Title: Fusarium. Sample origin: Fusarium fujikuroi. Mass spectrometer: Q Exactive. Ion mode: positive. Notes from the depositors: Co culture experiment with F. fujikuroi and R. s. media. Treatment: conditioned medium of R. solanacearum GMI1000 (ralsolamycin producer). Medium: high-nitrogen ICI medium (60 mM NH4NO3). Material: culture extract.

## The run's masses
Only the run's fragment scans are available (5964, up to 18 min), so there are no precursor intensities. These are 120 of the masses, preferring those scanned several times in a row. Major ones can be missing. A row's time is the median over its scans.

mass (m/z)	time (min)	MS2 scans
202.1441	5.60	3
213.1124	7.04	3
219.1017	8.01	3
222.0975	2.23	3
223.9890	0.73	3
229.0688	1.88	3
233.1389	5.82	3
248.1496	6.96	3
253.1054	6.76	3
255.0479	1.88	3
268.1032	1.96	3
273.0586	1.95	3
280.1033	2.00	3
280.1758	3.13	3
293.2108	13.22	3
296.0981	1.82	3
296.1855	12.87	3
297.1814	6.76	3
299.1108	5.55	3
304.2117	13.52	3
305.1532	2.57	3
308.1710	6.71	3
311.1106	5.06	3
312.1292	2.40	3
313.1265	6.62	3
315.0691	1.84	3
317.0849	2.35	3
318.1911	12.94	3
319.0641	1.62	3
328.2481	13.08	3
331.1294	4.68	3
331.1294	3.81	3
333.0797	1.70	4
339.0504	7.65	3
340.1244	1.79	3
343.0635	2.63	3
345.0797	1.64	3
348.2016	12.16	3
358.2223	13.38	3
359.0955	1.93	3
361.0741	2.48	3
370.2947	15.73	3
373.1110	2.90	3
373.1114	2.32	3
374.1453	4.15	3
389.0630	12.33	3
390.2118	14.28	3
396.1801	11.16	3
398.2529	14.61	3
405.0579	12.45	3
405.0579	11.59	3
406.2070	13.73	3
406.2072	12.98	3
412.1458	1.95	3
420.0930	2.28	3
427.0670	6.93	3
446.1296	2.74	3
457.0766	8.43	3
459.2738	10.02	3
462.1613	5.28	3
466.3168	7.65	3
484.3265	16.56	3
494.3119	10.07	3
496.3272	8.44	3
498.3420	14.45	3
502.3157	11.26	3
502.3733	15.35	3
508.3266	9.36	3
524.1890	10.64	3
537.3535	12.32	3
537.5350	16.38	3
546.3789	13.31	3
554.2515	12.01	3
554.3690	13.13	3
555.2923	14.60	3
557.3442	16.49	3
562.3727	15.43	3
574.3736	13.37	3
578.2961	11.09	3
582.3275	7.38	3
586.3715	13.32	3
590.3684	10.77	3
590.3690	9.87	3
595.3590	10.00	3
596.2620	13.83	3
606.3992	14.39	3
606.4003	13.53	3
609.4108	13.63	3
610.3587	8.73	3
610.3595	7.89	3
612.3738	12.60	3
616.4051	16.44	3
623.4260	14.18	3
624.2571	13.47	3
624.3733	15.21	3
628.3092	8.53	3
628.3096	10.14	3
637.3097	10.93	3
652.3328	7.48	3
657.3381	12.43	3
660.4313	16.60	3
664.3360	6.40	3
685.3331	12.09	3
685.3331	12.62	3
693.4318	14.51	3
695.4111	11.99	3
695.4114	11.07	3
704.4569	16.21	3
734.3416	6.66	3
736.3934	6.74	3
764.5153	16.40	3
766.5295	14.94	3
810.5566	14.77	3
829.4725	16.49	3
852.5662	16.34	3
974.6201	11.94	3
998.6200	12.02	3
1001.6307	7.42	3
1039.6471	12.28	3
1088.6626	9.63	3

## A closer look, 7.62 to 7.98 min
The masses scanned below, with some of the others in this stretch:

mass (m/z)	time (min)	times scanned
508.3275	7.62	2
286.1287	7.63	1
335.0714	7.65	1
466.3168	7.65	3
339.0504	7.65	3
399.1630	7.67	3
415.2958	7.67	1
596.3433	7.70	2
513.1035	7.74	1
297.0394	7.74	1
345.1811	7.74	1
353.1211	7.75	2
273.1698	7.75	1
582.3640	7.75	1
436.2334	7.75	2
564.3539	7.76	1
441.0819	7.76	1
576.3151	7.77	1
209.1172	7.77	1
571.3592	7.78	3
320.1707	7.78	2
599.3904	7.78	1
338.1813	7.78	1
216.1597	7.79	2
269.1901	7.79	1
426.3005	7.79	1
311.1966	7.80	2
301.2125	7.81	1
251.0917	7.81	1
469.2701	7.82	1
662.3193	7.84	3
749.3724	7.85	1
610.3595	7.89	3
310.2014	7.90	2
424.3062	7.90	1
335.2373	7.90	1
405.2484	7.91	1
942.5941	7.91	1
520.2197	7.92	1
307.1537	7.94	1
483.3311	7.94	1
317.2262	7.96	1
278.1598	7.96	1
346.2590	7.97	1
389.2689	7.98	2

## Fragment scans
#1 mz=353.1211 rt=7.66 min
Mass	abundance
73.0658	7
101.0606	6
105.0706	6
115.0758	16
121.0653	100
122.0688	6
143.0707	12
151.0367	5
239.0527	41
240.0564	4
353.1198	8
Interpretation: By mass alone: 121.0653 C8H9O+, 115.0758 C6H11O2+, 105.0706 C8H9+, 101.0606 C5H9O2+. Candidate ion formulas, none certain: C15H22NaO8+, score 0.10. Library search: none.

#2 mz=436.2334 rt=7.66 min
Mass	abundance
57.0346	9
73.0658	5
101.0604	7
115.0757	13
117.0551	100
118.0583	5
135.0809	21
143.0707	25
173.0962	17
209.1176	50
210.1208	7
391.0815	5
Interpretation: Ion C23H34NO7+, likely [M+NH4]+ of C23H30O7; structure open. (p = 0.97). Class: Benzene and substituted derivatives.
Peaks:
- 57.0346 = C3H5O+
- 73.0658 = C4H9O+
- 101.0604 = C5H9O2+
- 115.0757 = C6H11O2+
- 117.0551 = C5H9O3+
- 135.0809 = C9H11O+
- 173.0962 = C12H13O+
- 209.1176 = C12H17O3+

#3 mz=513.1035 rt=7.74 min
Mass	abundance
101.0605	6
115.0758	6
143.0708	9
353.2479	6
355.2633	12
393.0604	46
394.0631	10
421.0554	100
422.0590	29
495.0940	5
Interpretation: By mass alone: 115.0758 C6H11O2+, 101.0605 C5H9O2+. No formula scored well. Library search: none.

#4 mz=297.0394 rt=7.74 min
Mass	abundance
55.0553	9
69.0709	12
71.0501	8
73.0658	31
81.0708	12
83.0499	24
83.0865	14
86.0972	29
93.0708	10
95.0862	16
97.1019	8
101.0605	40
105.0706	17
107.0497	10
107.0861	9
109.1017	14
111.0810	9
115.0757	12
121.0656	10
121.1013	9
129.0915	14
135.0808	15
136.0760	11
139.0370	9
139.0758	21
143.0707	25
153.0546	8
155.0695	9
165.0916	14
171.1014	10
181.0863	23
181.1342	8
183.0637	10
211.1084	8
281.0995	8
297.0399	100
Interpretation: By mass alone: 136.0760 C8H10NO+, 129.0915 C7H13O2+, 115.0757 C6H11O2+, 111.0810 C7H11O+, 107.0497 C7H7O+, 101.0605 C5H9O2+, 95.0862 C7H11+, 93.0708 C7H9+, 86.0972 C5H12N+, 83.0865 C6H11+, 83.0499 C5H7O+, 81.0708 C6H9+. Commonly read as 136.0760 (tyrosine immonium), 86.0972 (leucine or isoleucine immonium), though other structures fit. No formula scored well. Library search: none.

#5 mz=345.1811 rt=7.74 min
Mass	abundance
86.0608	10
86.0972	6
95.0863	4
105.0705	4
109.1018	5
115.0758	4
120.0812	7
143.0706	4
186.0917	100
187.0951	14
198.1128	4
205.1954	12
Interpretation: Best ion formula, uncertain: C19H25N2O4+. (p = 0.53).
Peaks:
- 86.0608 = C4H8NO+
- 86.0972 = C5H12N+
- 95.0863 = C7H11+
- 105.0705 = C8H9+
- 109.1018 = C8H13+
- 115.0758 = C6H11O2+
- 120.0812 = C8H10N+
- 186.0917 = C12H12NO+ (C7H13NO3 lost)
- 198.1128 = C10H16NO3+ (C9H9NO lost)

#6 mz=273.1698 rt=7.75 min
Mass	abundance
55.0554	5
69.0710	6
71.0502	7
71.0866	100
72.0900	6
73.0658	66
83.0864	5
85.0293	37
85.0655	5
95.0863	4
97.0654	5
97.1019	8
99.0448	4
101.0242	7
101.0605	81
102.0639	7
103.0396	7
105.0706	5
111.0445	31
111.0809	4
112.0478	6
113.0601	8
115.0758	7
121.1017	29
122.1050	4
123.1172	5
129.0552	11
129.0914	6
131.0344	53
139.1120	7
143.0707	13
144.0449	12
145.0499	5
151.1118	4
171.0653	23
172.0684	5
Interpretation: Best ion formula, uncertain: C14H25O5+. (p = 0.53).
Peaks:
- 55.0554 = C4H7+
- 69.0710 = C5H9+
- 71.0502 = C4H7O+
- 71.0866 = C5H11+
- 73.0658 = C4H9O+
- 83.0864 = C6H11+ (C8H14O5 lost)
- 85.0293 = C4H5O2+ (C10H20O3 lost)
- 85.0655 = C5H9O+ (C9H16O4 lost)
- 95.0863 = C7H11+ (C7H14O5 lost)
- 97.0654 = C6H9O+ (C8H16O4 lost)
- 97.1019 = C7H13+ (C7H12O5 lost)
- 99.0448 = C5H7O2+ (C9H18O3 lost)
- 101.0242 = C4H5O3+ (C10H20O2 lost)
- 101.0605 = C5H9O2+ (C9H16O3 lost)
- 103.0396 = C4H7O3+ (C10H18O2 lost)
- 105.0706 = C8H9+
- 111.0445 = C6H7O2+ (C8H18O3 lost)
- 111.0809 = C7H11O+ (C7H14O4 lost)
- 113.0601 = C6H9O2+ (C8H16O3 lost)
- 115.0758 = C6H11O2+ (C8H14O3 lost)
- 121.1017 = C9H13+ (C5H12O5 lost)
- 123.1172 = C9H15+ (C5H10O5 lost)
- 129.0552 = C6H9O3+ (C8H16O2 lost)
- 129.0914 = C7H13O2+ (C7H12O3 lost)
- 131.0344 = C5H7O4+ (C9H18O lost)
- 139.1120 = C9H15O+ (C5H10O4 lost)
- 151.1118 = C10H15O+ (C4H10O4 lost)
- 171.0653 = C8H11O4+ (C6H14O lost)

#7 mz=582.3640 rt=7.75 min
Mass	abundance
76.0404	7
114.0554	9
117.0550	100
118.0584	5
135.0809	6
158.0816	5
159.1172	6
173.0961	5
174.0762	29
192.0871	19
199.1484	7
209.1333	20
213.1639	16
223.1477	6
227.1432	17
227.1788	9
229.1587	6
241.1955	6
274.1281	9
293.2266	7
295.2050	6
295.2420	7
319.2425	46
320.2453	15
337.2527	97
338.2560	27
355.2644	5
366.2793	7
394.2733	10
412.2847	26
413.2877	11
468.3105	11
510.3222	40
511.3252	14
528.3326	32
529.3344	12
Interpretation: Best ion formula, uncertain: C31H52NO9+. (p = 0.67).
Peaks:
- 76.0404 = C2H6NO2+
- 114.0554 = C5H8NO2+
- 117.0550 = C5H9O3+
- 135.0809 = C9H11O+
- 158.0816 = C7H12NO3+
- 159.1172 = C12H15+
- 173.0961 = C12H13O+
- 174.0762 = C7H12NO4+
- 192.0871 = C7H14NO5+
- 199.1484 = C15H19+
- 209.1333 = C16H17+
- 213.1639 = C16H21+
- 227.1432 = C16H19O+
- 229.1587 = C16H21O+
- 241.1955 = C18H25+
- 293.2266 = C22H29+
- 295.2420 = C22H31+
- 319.2425 = C24H31+
- 355.2644 = C24H35O2+
- 394.2733 = C23H38O5+•
- 412.2847 = C23H40O6+•
- 510.3222 = C31H44NO5+
- 528.3326 = C31H46NO6+ (3 H2O lost)

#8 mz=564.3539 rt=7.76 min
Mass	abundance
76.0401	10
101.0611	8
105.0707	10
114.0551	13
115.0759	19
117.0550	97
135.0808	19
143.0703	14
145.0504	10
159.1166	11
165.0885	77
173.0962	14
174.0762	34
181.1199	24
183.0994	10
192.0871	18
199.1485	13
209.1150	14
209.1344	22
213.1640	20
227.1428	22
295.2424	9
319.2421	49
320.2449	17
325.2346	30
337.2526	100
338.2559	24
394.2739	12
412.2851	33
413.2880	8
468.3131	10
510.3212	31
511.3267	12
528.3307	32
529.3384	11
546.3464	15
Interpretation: Mass differences fit H2O to 546.3464. By mass alone: 135.0808 C9H11O+, 117.0550 C5H9O3+, 115.0759 C6H11O2+, 114.0551 C5H8NO2+, 105.0707 C8H9+, 76.0401 C2H6NO2+. No formula scored well. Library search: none.

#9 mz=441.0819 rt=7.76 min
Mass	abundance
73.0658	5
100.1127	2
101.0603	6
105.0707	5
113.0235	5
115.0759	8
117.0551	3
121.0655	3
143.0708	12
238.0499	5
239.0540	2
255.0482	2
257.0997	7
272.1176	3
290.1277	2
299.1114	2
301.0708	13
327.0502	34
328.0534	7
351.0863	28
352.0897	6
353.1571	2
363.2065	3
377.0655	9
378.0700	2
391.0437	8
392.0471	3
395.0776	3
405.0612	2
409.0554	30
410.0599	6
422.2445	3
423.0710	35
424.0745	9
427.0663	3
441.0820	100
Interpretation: Best ion formula, uncertain: C22H17O10+. (p = 0.65).
Peaks:
- 105.0707 = C8H9+
- 113.0235 = C5H5O3+
- 121.0655 = C8H9O+
- 301.0708 = C16H13O6+ (C6H4O4 lost)
- 327.0502 = C17H11O7+ (C5H6O3 lost)
- 351.0863 = C20H15O6+ (C2H2O4 lost)
- 377.0655 = C21H13O7+ (CH2O2 + H2O lost)
- 395.0776 = C21H15O8+ (CH2O2 lost)
- 405.0612 = C22H13O8+ (2 H2O lost)
- 409.0554 = C21H13O9+ (CH4O lost)
- 423.0710 = C22H15O9+ (H2O lost)
- 427.0663 = C21H15O10+ (CH2 lost)
- 441.0820 = C22H17O10+ (precursor)

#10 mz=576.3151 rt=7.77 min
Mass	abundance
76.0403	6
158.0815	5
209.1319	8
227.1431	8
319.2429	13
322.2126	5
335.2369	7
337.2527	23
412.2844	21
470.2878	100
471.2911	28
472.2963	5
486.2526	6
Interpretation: Best ion formula, uncertain: C29H47NNaO9+. This ion alone may not settle the call. (p = 0.72).
Peaks:
- 76.0403 = C2H6NO2+
- 158.0815 = C7H12NO3+
- 227.1431 = C16H19O+
- 335.2369 = C22H32NaO+
- 470.2878 = C26H41NNaO5+ (C3H6O4 lost)

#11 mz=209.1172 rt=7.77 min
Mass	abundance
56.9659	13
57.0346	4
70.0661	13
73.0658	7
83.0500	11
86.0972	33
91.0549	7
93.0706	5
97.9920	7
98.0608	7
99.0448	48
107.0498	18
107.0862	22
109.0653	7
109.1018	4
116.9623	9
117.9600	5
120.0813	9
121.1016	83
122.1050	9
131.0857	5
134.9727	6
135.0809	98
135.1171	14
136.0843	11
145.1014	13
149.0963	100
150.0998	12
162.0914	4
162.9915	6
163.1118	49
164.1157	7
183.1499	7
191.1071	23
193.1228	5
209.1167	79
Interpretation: Mass differences fit H2O to 191.1071, CH2O2 to 163.1118, C2H4O2 to 149.0963, C2H2O3 to 135.1171. By mass alone: 145.1014 C11H13+, 135.1171 C10H15+, 135.0809 C9H11O+, 121.1016 C9H13+, 109.0653 C7H9O+, 107.0862 C8H11+, 107.0498 C7H7O+, 99.0448 C5H7O2+, 93.0706 C7H9+, 91.0549 C7H7+, 86.0972 C5H12N+, 83.0500 C5H7O+. Commonly read as 86.0972 (leucine or isoleucine immonium), though other structures fit. No formula scored well. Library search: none.

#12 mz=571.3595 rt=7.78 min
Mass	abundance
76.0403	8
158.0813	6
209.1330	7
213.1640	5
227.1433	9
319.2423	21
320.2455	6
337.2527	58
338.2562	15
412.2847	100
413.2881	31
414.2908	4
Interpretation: Best ion formula, uncertain: C29H51N2O9+.

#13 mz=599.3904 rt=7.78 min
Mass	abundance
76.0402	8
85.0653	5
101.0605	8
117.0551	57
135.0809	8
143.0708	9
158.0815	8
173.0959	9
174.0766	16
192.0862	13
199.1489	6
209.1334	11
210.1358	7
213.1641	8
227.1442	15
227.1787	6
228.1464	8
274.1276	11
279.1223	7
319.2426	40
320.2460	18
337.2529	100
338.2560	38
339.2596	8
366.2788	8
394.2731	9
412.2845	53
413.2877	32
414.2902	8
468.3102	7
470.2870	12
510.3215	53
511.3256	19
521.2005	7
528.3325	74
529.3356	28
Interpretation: By mass alone: 158.0815 C7H12NO3+, 135.0809 C9H11O+, 117.0551 C5H9O3+, 101.0605 C5H9O2+, 85.0653 C5H9O+, 76.0402 C2H6NO2+. No formula scored well. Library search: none.

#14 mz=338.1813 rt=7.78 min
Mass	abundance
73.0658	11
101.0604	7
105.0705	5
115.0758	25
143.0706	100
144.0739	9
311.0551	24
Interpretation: Best ion formula, uncertain: C14H28NO8+. This ion alone may not settle the call. (p = 0.65).
Peaks:
- 73.0658 = C4H9O+
- 101.0604 = C5H9O2+
- 105.0705 = C8H9+
- 115.0758 = C6H11O2+

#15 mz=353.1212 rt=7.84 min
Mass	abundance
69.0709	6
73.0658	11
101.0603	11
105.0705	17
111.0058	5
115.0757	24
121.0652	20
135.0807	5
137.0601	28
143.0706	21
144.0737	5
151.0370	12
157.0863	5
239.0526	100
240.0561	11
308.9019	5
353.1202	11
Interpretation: Best ion formula, uncertain: C15H22NaO8+. The call may need more than this one scan. (p = 0.54).
Peaks:
- 69.0709 = C5H9+
- 73.0658 = C4H9O+
- 101.0603 = C5H9O2+
- 105.0705 = C8H9+
- 111.0058 = C3H4NaO3+
- 115.0757 = C6H11O2+
- 121.0652 = C8H9O+
- 135.0807 = C9H11O+
- 137.0601 = C8H9O2+
- 151.0370 = C6H8NaO3+
- 157.0863 = C8H13O3+ (C7H9NaO5 lost)
- 239.0526 = C9H12NaO6+ (C6H10O2 lost)
- 353.1202 = C15H22NaO8+ (precursor)

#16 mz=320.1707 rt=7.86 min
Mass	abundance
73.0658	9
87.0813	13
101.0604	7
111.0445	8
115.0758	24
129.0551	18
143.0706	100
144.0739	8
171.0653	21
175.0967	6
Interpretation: Ion C14H26NO7+, likely [M+NH4]+ of C14H22O7; structure open. (p = 0.95).
Peaks:
- 73.0658 = C4H9O+
- 87.0813 = C5H11O+
- 101.0604 = C5H9O2+
- 111.0445 = C6H7O2+
- 115.0758 = C6H11O2+
- 129.0551 = C6H9O3+ (C8H17NO4 lost)
- 171.0653 = C8H11O4+ (C6H15NO3 lost)
- 175.0967 = C8H15O4+ (C6H11NO3 lost)

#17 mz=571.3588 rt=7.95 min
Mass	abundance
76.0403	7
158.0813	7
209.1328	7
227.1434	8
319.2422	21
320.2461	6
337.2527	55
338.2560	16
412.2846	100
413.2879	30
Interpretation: Best ion formula, uncertain: C29H51N2O9+.

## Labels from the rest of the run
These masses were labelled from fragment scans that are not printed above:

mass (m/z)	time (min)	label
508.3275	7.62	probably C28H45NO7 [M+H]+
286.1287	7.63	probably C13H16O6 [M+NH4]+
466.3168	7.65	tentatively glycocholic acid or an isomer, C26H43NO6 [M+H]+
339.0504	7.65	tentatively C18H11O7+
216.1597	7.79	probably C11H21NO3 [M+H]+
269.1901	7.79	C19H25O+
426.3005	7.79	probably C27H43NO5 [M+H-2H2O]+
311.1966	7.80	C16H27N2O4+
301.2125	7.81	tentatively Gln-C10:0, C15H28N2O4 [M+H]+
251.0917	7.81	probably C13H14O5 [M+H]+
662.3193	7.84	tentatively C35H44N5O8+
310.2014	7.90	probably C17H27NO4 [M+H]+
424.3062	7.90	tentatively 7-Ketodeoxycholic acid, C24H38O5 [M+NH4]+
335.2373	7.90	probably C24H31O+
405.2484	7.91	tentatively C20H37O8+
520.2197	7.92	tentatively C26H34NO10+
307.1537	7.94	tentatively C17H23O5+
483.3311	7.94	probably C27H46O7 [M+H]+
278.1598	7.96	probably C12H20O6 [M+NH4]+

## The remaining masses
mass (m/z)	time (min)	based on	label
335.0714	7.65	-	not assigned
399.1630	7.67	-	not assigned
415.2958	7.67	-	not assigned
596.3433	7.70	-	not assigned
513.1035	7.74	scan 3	not assigned
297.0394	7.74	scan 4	not assigned
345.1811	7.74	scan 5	tentatively C19H25N2O4+
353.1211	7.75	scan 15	tentatively C15H22NaO8+
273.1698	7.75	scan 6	tentatively C14H25O5+
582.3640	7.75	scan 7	tentatively C31H52NO9+
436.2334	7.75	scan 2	probably C23H30O7 [M+NH4]+
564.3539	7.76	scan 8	not assigned
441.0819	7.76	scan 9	tentatively C22H17O10+
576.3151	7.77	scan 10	tentatively C29H47NNaO9+
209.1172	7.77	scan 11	not assigned
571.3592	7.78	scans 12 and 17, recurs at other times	tentatively C29H51N2O9+ (perhaps background, or a peak's tail)
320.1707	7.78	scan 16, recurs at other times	probably C14H22O7 [M+NH4]+ (perhaps background, or a peak's tail)
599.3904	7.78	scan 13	not assigned
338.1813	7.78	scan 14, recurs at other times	tentatively C14H28NO8+ (perhaps background, or a peak's tail)
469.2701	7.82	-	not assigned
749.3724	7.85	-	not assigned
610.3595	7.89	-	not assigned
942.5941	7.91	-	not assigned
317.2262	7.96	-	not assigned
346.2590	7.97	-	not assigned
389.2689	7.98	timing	probably [M+H-H2O]+ of the molecule that gives 424.3062 (tentatively 7-Ketodeoxycholic acid)

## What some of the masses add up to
- At 7.90 min, 2 masses probably come from one molecule, tentatively 7-Ketodeoxycholic acid (C24H38O5): 424.3062 [M+NH4]+ and 389.2689 [M+H-H2O]+.